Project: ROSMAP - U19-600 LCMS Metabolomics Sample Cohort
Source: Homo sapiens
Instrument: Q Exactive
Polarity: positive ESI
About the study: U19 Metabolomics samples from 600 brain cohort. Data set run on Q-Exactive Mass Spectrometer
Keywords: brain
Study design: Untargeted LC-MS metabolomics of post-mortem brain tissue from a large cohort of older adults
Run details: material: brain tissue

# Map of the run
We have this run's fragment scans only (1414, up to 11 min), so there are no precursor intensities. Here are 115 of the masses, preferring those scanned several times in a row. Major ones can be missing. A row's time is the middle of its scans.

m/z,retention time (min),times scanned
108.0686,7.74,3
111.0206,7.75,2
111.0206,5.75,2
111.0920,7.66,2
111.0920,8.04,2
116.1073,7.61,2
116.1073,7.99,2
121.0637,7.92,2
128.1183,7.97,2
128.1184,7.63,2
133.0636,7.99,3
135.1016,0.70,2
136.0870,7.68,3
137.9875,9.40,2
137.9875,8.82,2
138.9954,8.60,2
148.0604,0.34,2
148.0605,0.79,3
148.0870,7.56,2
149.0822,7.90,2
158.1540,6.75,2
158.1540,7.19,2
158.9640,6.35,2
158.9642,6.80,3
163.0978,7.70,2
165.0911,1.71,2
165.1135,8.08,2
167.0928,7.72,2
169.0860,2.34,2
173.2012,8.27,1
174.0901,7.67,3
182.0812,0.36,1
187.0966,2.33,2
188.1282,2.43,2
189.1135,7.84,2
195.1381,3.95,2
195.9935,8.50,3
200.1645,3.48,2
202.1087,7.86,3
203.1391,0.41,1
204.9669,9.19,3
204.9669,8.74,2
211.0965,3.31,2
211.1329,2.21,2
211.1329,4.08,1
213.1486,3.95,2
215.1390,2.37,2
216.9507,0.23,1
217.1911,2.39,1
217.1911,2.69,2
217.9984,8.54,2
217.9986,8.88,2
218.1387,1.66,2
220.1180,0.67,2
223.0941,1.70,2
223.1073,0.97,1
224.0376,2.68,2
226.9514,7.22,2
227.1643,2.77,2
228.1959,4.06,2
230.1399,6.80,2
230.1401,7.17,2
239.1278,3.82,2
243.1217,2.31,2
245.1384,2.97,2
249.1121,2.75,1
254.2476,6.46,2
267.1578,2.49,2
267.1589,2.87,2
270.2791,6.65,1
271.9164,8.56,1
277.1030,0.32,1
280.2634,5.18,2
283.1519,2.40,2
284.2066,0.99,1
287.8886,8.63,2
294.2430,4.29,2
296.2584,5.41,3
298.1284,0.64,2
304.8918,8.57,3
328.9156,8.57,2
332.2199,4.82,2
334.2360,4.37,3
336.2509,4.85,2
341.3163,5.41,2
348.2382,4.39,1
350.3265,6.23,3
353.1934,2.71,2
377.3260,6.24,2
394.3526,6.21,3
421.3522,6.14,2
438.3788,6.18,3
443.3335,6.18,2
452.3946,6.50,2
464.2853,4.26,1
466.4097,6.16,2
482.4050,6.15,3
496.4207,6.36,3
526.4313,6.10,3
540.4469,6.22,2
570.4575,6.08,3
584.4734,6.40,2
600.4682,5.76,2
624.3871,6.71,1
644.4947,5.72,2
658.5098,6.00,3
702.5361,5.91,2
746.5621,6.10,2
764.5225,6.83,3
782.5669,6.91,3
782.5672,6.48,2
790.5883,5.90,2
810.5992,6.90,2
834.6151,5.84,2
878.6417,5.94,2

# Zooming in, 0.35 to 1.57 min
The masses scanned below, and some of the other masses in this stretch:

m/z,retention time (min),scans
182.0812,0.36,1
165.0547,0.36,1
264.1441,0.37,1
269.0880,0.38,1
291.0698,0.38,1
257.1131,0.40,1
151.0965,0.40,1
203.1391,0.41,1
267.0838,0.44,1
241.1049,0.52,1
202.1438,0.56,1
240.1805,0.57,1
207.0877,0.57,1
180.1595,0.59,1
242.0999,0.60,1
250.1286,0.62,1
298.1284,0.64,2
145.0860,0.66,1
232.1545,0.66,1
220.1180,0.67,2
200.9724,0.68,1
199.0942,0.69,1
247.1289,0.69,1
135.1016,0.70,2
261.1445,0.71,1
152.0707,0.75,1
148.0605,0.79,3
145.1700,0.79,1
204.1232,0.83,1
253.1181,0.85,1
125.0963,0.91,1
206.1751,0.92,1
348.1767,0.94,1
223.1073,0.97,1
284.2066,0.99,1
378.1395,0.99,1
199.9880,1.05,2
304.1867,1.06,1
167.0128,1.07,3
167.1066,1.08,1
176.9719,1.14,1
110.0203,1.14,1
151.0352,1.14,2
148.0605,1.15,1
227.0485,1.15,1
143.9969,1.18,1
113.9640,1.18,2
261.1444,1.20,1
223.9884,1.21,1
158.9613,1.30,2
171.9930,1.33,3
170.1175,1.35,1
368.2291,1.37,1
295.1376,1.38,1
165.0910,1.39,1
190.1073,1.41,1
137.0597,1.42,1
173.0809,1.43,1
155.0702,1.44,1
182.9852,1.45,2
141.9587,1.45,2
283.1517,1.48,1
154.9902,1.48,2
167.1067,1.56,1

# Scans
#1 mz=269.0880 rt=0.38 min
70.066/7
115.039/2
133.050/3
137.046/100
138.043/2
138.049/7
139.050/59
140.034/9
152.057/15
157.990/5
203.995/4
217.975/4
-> C10H13N4O5+; most likely C10H12N4O5 as [M+H]+. No structure assigned. Estimated probability 0.96.
Assigned peaks: 70.066: C4H8N+ loss of C6H5N3O5; 137.046: C5H5N4O+ loss of C5H8O4; 139.050: C6H7N2O2+ loss of C4H6N2O3; 140.034: C6H6NO3+ loss of C4H7N3O2

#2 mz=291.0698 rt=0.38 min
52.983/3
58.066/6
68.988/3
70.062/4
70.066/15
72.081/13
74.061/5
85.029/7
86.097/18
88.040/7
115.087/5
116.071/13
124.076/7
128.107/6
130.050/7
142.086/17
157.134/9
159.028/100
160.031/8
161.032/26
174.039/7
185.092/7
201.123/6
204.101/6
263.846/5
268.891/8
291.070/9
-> Appears at about the same time as scan 1, and the two masses fit one molecule, C10H12N4O5, as [M+H]+ there and [M+Na]+ here. Tentatively Inosine, O=c1nc[nH]c2c1ncn2C1OC(CO)C(O)C1O or a related isomer (C10H12N4O5, [M+Na]+). This scan alone may not settle the call. Estimated probability 0.53.
Structure candidates for C10H12N4O5 [M+Na]+, most likely first: 25% Inosine, O=c1nc[nH]c2c1ncn2C1OC(CO)C(O)C1O; 3% O=C1N=CN=C2C1C=NN2C1OC(CO)C(O)C1O; 72% other
Assigned peaks: 58.066: C3H8N+; 70.066: C4H8N+; 72.081: C4H10N+; 74.061: C3H8NO+; 85.029: C4H5O2+; 88.040: C3H6NO2+; 116.071: C5H10NO2+ loss of C5H2N3NaO3; 124.076: C7H10NO+ loss of C3H2N3NaO4; 130.050: C5H8NO3+ loss of C5H4N3NaO2; 142.086: C7H12NO2+ loss of C3N3NaO3; 159.028: C5H4N4NaO+ loss of C5H8O4; 291.070: C10H12N4NaO5+ (precursor)

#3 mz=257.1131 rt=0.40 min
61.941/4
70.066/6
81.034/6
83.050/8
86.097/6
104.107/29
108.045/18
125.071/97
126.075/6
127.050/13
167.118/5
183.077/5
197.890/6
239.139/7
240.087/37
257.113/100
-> C11H17N2O5+; most likely C11H16N2O5 as [M+H]+. No structure assigned. Estimated probability 0.86.
Structure candidates for C11H16N2O5 [M+H]+, most likely first: 53% 1-(beta-Ribofuranosyl)-1,4-dihydronicotinamide, NC(=O)C1=CN(C2OC(CO)C(O)C2O)C=CC1; 4% O=C(NC1OC(CO)C(O)C1O)C1=CN=CCC1; 43% other
Assigned peaks: 70.066: C4H8N+ loss of C7H9NO5; 81.034: C5H5O+ loss of C6H12N2O4; 83.050: C5H7O+ loss of C6H10N2O4; 86.097: C5H12N+ loss of C6H5NO5; 104.107: C5H14NO+ loss of C6H3NO4; 108.045: C6H6NO+ loss of C5H11NO4; 125.071: C6H9N2O+ loss of C5H8O4; 127.050: C5H7N2O2+ loss of C6H10O3; 167.118: C9H15N2O+ loss of C2H2O4; 183.077: C8H11N2O3+ loss of C3H6O2; 240.087: C11H14NO5+ loss of NH3; 257.113: C11H17N2O5+ (precursor)

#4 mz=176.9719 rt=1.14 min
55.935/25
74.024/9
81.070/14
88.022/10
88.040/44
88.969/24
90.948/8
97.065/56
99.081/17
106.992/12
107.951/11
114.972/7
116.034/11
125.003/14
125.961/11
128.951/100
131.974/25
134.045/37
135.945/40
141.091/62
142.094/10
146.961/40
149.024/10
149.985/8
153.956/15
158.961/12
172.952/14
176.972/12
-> Likely iron adduct ion: FeC3H7NO4+. Estimated probability 0.94.

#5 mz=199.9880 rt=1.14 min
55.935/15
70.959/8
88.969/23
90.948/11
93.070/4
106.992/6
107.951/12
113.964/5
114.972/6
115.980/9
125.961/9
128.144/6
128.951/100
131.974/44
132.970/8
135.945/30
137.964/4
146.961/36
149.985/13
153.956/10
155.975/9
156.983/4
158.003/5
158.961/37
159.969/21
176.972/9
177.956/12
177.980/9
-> Reads as inorganic or metal-containing ion. Estimated probability 0.80.

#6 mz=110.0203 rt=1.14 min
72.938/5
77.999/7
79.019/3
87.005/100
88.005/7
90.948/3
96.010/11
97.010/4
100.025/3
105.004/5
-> Reads as inorganic or metal-containing ion. This scan alone may not settle the call. Estimated probability 0.89.

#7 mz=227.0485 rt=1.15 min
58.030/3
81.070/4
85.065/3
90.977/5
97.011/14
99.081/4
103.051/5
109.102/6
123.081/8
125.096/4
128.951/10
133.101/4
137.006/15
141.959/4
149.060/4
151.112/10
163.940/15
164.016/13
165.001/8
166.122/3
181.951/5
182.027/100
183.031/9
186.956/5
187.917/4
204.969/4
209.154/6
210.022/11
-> C9H11N2O3S+; most likely C9H10N2O3S as [M+H]+. No structure assigned. Estimated probability 0.89.
Assigned peaks: 97.011: C5H5S+ loss of C4H6N2O3; 99.081: C6H11O+ loss of C3N2O2S; 103.051: C3H7N2O2+ loss of C6H4OS; 123.081: C8H11O+ loss of CN2O2S; 137.006: C7H5OS+ loss of C2H6N2O2; 149.060: C9H9O2+ loss of H2N2OS; 164.016: C8H6NOS+ loss of CH5NO2; 165.001: C8H5O2S+ loss of CH6N2O; 182.027: C8H8NO2S+ loss of CH3NO; 210.022: C9H8NO3S+ loss of NH3

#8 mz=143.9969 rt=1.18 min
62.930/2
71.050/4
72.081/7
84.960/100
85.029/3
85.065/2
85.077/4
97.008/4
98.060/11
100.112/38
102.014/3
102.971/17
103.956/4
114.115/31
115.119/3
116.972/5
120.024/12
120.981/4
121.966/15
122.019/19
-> Reads as inorganic or metal-containing ion. This scan alone may not settle the call. Estimated probability 0.78.

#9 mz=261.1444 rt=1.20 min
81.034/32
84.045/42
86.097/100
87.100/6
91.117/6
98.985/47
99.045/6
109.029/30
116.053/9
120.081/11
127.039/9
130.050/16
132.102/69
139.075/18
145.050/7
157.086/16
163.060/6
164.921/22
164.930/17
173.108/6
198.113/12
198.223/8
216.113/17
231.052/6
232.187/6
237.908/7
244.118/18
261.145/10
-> Tentatively gamma-Glutamylleucine, CC(C)CC(NC(=O)CCC(N)C(=O)O)C(=O)O or a related isomer (C11H20N2O5, [M+H]+). Estimated probability 0.57.
Assigned peaks: 81.034: C5H5O+ loss of C6H16N2O4; 84.045: C4H6NO+ loss of C7H15NO4; 86.097: C5H12N+ loss of C6H9NO5; 99.045: C5H7O2+ loss of C6H14N2O3; 109.029: C6H5O2+; 120.081: C8H10N+; 127.039: C6H7O3+ loss of C5H14N2O2; 130.050: C5H8NO3+ loss of C6H13NO2; 132.102: C6H14NO2+ loss of C5H7NO3; 139.075: C8H11O2+ loss of C3H10N2O3; 145.050: C6H9O4+ loss of C5H12N2O; 157.086: C8H13O3+ loss of C3H8N2O2; 163.060: C6H11O5+ loss of C5H10N2; 198.113: C10H16NO3+ loss of CH5NO2; 244.118: C11H18NO5+ loss of NH3; 261.145: C11H21N2O5+ (precursor)

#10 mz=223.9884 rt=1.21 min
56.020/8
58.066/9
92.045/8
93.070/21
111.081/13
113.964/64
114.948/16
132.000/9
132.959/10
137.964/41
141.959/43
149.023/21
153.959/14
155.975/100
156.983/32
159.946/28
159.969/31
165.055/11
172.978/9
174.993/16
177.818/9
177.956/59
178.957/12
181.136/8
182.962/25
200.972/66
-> Reads as inorganic or metal-containing ion. Estimated probability 0.80.

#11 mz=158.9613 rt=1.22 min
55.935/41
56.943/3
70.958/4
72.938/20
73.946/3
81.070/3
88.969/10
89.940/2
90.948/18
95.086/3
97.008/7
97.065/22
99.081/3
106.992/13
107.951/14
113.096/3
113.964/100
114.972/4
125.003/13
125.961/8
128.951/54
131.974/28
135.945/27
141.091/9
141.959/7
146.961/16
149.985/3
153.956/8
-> Reads as salt cluster ion. Estimated probability 0.80.

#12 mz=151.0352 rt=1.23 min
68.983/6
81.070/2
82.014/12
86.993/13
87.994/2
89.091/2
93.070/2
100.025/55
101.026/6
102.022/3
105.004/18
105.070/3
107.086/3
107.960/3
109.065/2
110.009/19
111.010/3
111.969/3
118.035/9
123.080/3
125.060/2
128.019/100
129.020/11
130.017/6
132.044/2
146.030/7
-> Likely magnesium adduct ion: MgC5H7N2O2+. Estimated probability 0.79.

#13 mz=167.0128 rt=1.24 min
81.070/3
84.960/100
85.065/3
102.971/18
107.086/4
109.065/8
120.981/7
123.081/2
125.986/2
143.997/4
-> Reads as inorganic or metal-containing ion. Estimated probability 0.80.

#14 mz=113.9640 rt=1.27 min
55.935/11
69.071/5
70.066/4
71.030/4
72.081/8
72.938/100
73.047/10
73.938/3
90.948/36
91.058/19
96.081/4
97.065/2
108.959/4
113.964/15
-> Likely iron adduct ion: FeC2H4NO+. Estimated probability 0.97.

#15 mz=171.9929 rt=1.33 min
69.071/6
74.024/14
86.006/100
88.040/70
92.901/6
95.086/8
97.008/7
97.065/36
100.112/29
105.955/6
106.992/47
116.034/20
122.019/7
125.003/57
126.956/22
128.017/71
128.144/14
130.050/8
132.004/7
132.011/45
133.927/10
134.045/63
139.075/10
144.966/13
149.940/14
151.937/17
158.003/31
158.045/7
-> Likely iron adduct ion: FeC4H8N2O2+. This scan alone may not settle the call. Estimated probability 0.93.

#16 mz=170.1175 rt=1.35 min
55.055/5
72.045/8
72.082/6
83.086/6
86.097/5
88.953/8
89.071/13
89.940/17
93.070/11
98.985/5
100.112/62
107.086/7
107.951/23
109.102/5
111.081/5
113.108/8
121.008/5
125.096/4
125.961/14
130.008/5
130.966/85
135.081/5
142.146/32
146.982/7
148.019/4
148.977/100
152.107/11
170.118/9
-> Tentative composition C9H16NO2+. Much of the strong signal is not assigned to this ion.

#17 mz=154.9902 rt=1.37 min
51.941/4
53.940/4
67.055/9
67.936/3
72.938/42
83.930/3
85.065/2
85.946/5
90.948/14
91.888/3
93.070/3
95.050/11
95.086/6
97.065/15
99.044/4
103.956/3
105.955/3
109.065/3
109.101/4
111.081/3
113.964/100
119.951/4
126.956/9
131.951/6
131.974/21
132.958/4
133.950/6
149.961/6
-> Likely iron adduct ion: FeC4H7N2O+. Estimated probability 0.89.

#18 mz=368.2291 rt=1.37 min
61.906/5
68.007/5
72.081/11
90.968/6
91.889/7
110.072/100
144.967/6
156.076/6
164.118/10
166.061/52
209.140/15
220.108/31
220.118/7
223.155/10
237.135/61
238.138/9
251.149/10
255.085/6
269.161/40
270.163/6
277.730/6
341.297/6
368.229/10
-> Tentatively CC(C)CC(NC(=O)C(Cc1cnc[nH]1)NC(=O)C(N)C(C)C)C(=O)O or a related isomer (C17H29N5O4, [M+H]+). Estimated probability 0.52.
Structure candidates for C17H29N5O4 [M+H]+, most likely first: 12% CCC(C)C(NC(=O)C(Cc1cnc[nH]1)NC(=O)C(N)C(C)C)C(=O)O; 12% CC(C)CC(NC(=O)C(Cc1cnc[nH]1)NC(=O)C(N)C(C)C)C(=O)O; 76% other
Assigned peaks: 72.081: C4H10N+; 110.072: C5H8N3+; 156.076: C6H10N3O2+; 164.118: C9H14N3+; 166.061: C7H8N3O2+; 209.140: C10H17N4O+ loss of C7H13NO3; 220.108: C11H14N3O2+ loss of C6H16N2O2; 237.135: C11H17N4O2+ loss of C6H13NO2; 269.161: C12H21N4O3+ loss of C5H9NO; 368.229: C17H30N5O4+ (precursor)

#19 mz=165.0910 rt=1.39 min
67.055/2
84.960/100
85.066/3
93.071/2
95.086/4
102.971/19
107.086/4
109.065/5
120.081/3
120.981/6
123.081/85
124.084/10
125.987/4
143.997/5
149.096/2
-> Ion formula C10H13O2+; adduct and structure open. Much of the strong signal is not assigned to this ion.

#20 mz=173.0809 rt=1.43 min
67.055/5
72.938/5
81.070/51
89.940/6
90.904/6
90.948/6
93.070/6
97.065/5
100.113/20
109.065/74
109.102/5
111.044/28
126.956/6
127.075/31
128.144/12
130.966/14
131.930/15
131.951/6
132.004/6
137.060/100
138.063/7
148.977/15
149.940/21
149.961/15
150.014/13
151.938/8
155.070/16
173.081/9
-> C8H13O4+; most likely C8H12O4 as [M+H]+. No structure assigned. Estimated probability 0.81.
Assigned peaks: 67.055: C5H7+ loss of C3H6O4; 81.070: C6H9+ loss of C2H4O4; 93.070: C7H9+ loss of CH4O4; 97.065: C6H9O+ loss of C2H4O3; 109.065: C7H9O+ loss of CH2O2 + H2O; 111.044: C6H7O2+ loss of C2H6O2; 127.075: C7H11O2+ loss of CH2O2; 137.060: C8H9O2+ loss of 2 H2O; 155.070: C8H11O3+ loss of H2O; 173.081: C8H13O4+ (precursor)

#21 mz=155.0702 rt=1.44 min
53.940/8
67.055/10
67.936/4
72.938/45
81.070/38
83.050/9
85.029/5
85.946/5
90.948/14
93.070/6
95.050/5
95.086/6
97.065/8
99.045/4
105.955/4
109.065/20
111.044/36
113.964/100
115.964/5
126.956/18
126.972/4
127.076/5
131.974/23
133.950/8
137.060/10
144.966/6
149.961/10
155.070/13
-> Elutes with scan 20, and together they fit one molecule, C8H12O4, as [M+H]+ there and [M+H-H2O]+ here. That would make the ion C8H11O3+.

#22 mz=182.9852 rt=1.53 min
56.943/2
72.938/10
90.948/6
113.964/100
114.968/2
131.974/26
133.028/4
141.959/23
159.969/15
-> Reads as inorganic or metal-containing ion. Estimated probability 0.80.

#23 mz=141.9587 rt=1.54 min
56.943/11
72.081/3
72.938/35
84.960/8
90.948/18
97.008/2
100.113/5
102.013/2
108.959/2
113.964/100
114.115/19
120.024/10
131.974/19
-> Reads as inorganic or metal-containing ion. Estimated probability 0.80.

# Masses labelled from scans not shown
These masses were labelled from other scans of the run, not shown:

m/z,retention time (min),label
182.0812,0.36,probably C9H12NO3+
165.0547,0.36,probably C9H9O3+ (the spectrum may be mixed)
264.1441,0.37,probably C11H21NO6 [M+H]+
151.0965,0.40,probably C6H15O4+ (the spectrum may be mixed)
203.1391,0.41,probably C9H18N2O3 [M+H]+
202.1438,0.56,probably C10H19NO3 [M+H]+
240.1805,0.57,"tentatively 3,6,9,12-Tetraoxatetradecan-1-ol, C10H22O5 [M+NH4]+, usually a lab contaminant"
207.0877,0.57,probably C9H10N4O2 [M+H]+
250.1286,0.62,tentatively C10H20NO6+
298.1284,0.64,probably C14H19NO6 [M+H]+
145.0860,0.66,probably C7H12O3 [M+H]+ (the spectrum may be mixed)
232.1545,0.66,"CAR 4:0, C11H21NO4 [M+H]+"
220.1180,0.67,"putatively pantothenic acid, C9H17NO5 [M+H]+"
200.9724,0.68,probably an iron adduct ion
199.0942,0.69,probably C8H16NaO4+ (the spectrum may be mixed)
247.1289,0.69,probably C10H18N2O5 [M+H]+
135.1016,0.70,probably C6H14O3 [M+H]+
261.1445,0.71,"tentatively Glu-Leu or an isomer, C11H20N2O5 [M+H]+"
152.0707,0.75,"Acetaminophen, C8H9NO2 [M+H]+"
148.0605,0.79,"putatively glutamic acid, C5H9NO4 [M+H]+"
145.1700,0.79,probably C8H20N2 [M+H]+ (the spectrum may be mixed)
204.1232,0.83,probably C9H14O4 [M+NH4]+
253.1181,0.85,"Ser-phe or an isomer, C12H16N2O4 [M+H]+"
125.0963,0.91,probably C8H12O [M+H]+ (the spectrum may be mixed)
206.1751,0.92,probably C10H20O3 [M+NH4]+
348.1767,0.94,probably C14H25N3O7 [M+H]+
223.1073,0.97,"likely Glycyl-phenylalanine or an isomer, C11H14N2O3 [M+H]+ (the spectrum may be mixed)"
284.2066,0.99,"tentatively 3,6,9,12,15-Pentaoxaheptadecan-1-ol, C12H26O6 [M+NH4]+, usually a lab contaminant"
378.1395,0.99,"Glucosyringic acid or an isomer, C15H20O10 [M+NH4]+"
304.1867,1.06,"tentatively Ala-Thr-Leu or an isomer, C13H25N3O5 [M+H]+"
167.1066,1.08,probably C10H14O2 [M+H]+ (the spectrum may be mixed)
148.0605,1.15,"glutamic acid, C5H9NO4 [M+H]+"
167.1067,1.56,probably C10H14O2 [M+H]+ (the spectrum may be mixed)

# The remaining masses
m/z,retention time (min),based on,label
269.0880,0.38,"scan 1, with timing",probably [M+H]+ of the molecule that gives 291.0698 (tentatively Inosine or an isomer)
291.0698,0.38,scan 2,"tentatively Inosine or an isomer, C10H12N4O5 [M+Na]+"
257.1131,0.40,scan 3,probably C11H16N2O5 [M+H]+
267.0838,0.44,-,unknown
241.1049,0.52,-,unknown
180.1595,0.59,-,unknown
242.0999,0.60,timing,probably [M+Na]+ of the molecule that gives 220.1180 (putatively pantothenic acid)
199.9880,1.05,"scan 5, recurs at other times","probably an inorganic or metal-containing ion (perhaps background, or a peak's tail)"
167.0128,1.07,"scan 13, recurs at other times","probably an inorganic or metal-containing ion (perhaps background, or a peak's tail)"
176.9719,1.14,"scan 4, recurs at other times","probably an iron adduct ion (perhaps background, or a peak's tail)"
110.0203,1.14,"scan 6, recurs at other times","probably an inorganic or metal-containing ion (perhaps background, or a peak's tail)"
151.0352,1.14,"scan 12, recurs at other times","probably a magnesium adduct ion (perhaps background, or a peak's tail)"
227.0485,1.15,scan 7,probably C9H10N2O3S [M+H]+
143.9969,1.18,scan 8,probably an inorganic or metal-containing ion
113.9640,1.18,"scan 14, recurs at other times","probably an iron adduct ion (perhaps background, or a peak's tail)"
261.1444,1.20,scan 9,"tentatively gamma-Glutamylleucine or an isomer, C11H20N2O5 [M+H]+"
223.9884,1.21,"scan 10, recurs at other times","probably an inorganic or metal-containing ion (perhaps background, or a peak's tail)"
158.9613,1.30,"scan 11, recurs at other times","probably a salt cluster ion (perhaps background, or a peak's tail)"
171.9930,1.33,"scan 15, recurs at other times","probably an iron adduct ion (perhaps background, or a peak's tail)"
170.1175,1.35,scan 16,tentatively C9H16NO2+ (the spectrum may be mixed)
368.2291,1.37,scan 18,"tentatively CC(C)CC(NC(=O)C(Cc1cnc[nH]1)NC(=O)C(N)C(C)C)C(=O)O or an isomer, C17H29N5O4 [M+H]+"
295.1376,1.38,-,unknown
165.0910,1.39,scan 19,probably C10H13O2+ (the spectrum may be mixed)
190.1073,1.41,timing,probably [M+NH4]+ of the molecule that gives 173.0809 (C8H12O4)
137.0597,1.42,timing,probably [M+H-2H2O]+ of the molecule that gives 173.0809 (C8H12O4)
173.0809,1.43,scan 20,probably C8H12O4 [M+H]+
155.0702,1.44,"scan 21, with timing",probably [M+H-H2O]+ of the molecule that gives 173.0809 (C8H12O4)
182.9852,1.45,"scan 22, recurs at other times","probably an inorganic or metal-containing ion (perhaps background, or a peak's tail)"
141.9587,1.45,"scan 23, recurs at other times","probably an inorganic or metal-containing ion (perhaps background, or a peak's tail)"
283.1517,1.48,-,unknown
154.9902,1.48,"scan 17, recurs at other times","probably an iron adduct ion (perhaps background, or a peak's tail)"

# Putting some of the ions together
- At 0.38 min, 2 masses probably come from one molecule, tentatively Inosine or an isomer (C10H12N4O5): 291.0698 [M+Na]+ and 269.0880 [M+H]+.
- At 0.67 min, 2 masses probably come from one molecule, putatively pantothenic acid (C9H17NO5): 220.1180 [M+H]+ and 242.0999 [M+Na]+.
- At 1.43 min, 4 masses probably come from one molecule, C8H12O4: 173.0809 [M+H]+, 190.1073 [M+NH4]+, 155.0702 [M+H-H2O]+ and 137.0597 [M+H-2H2O]+.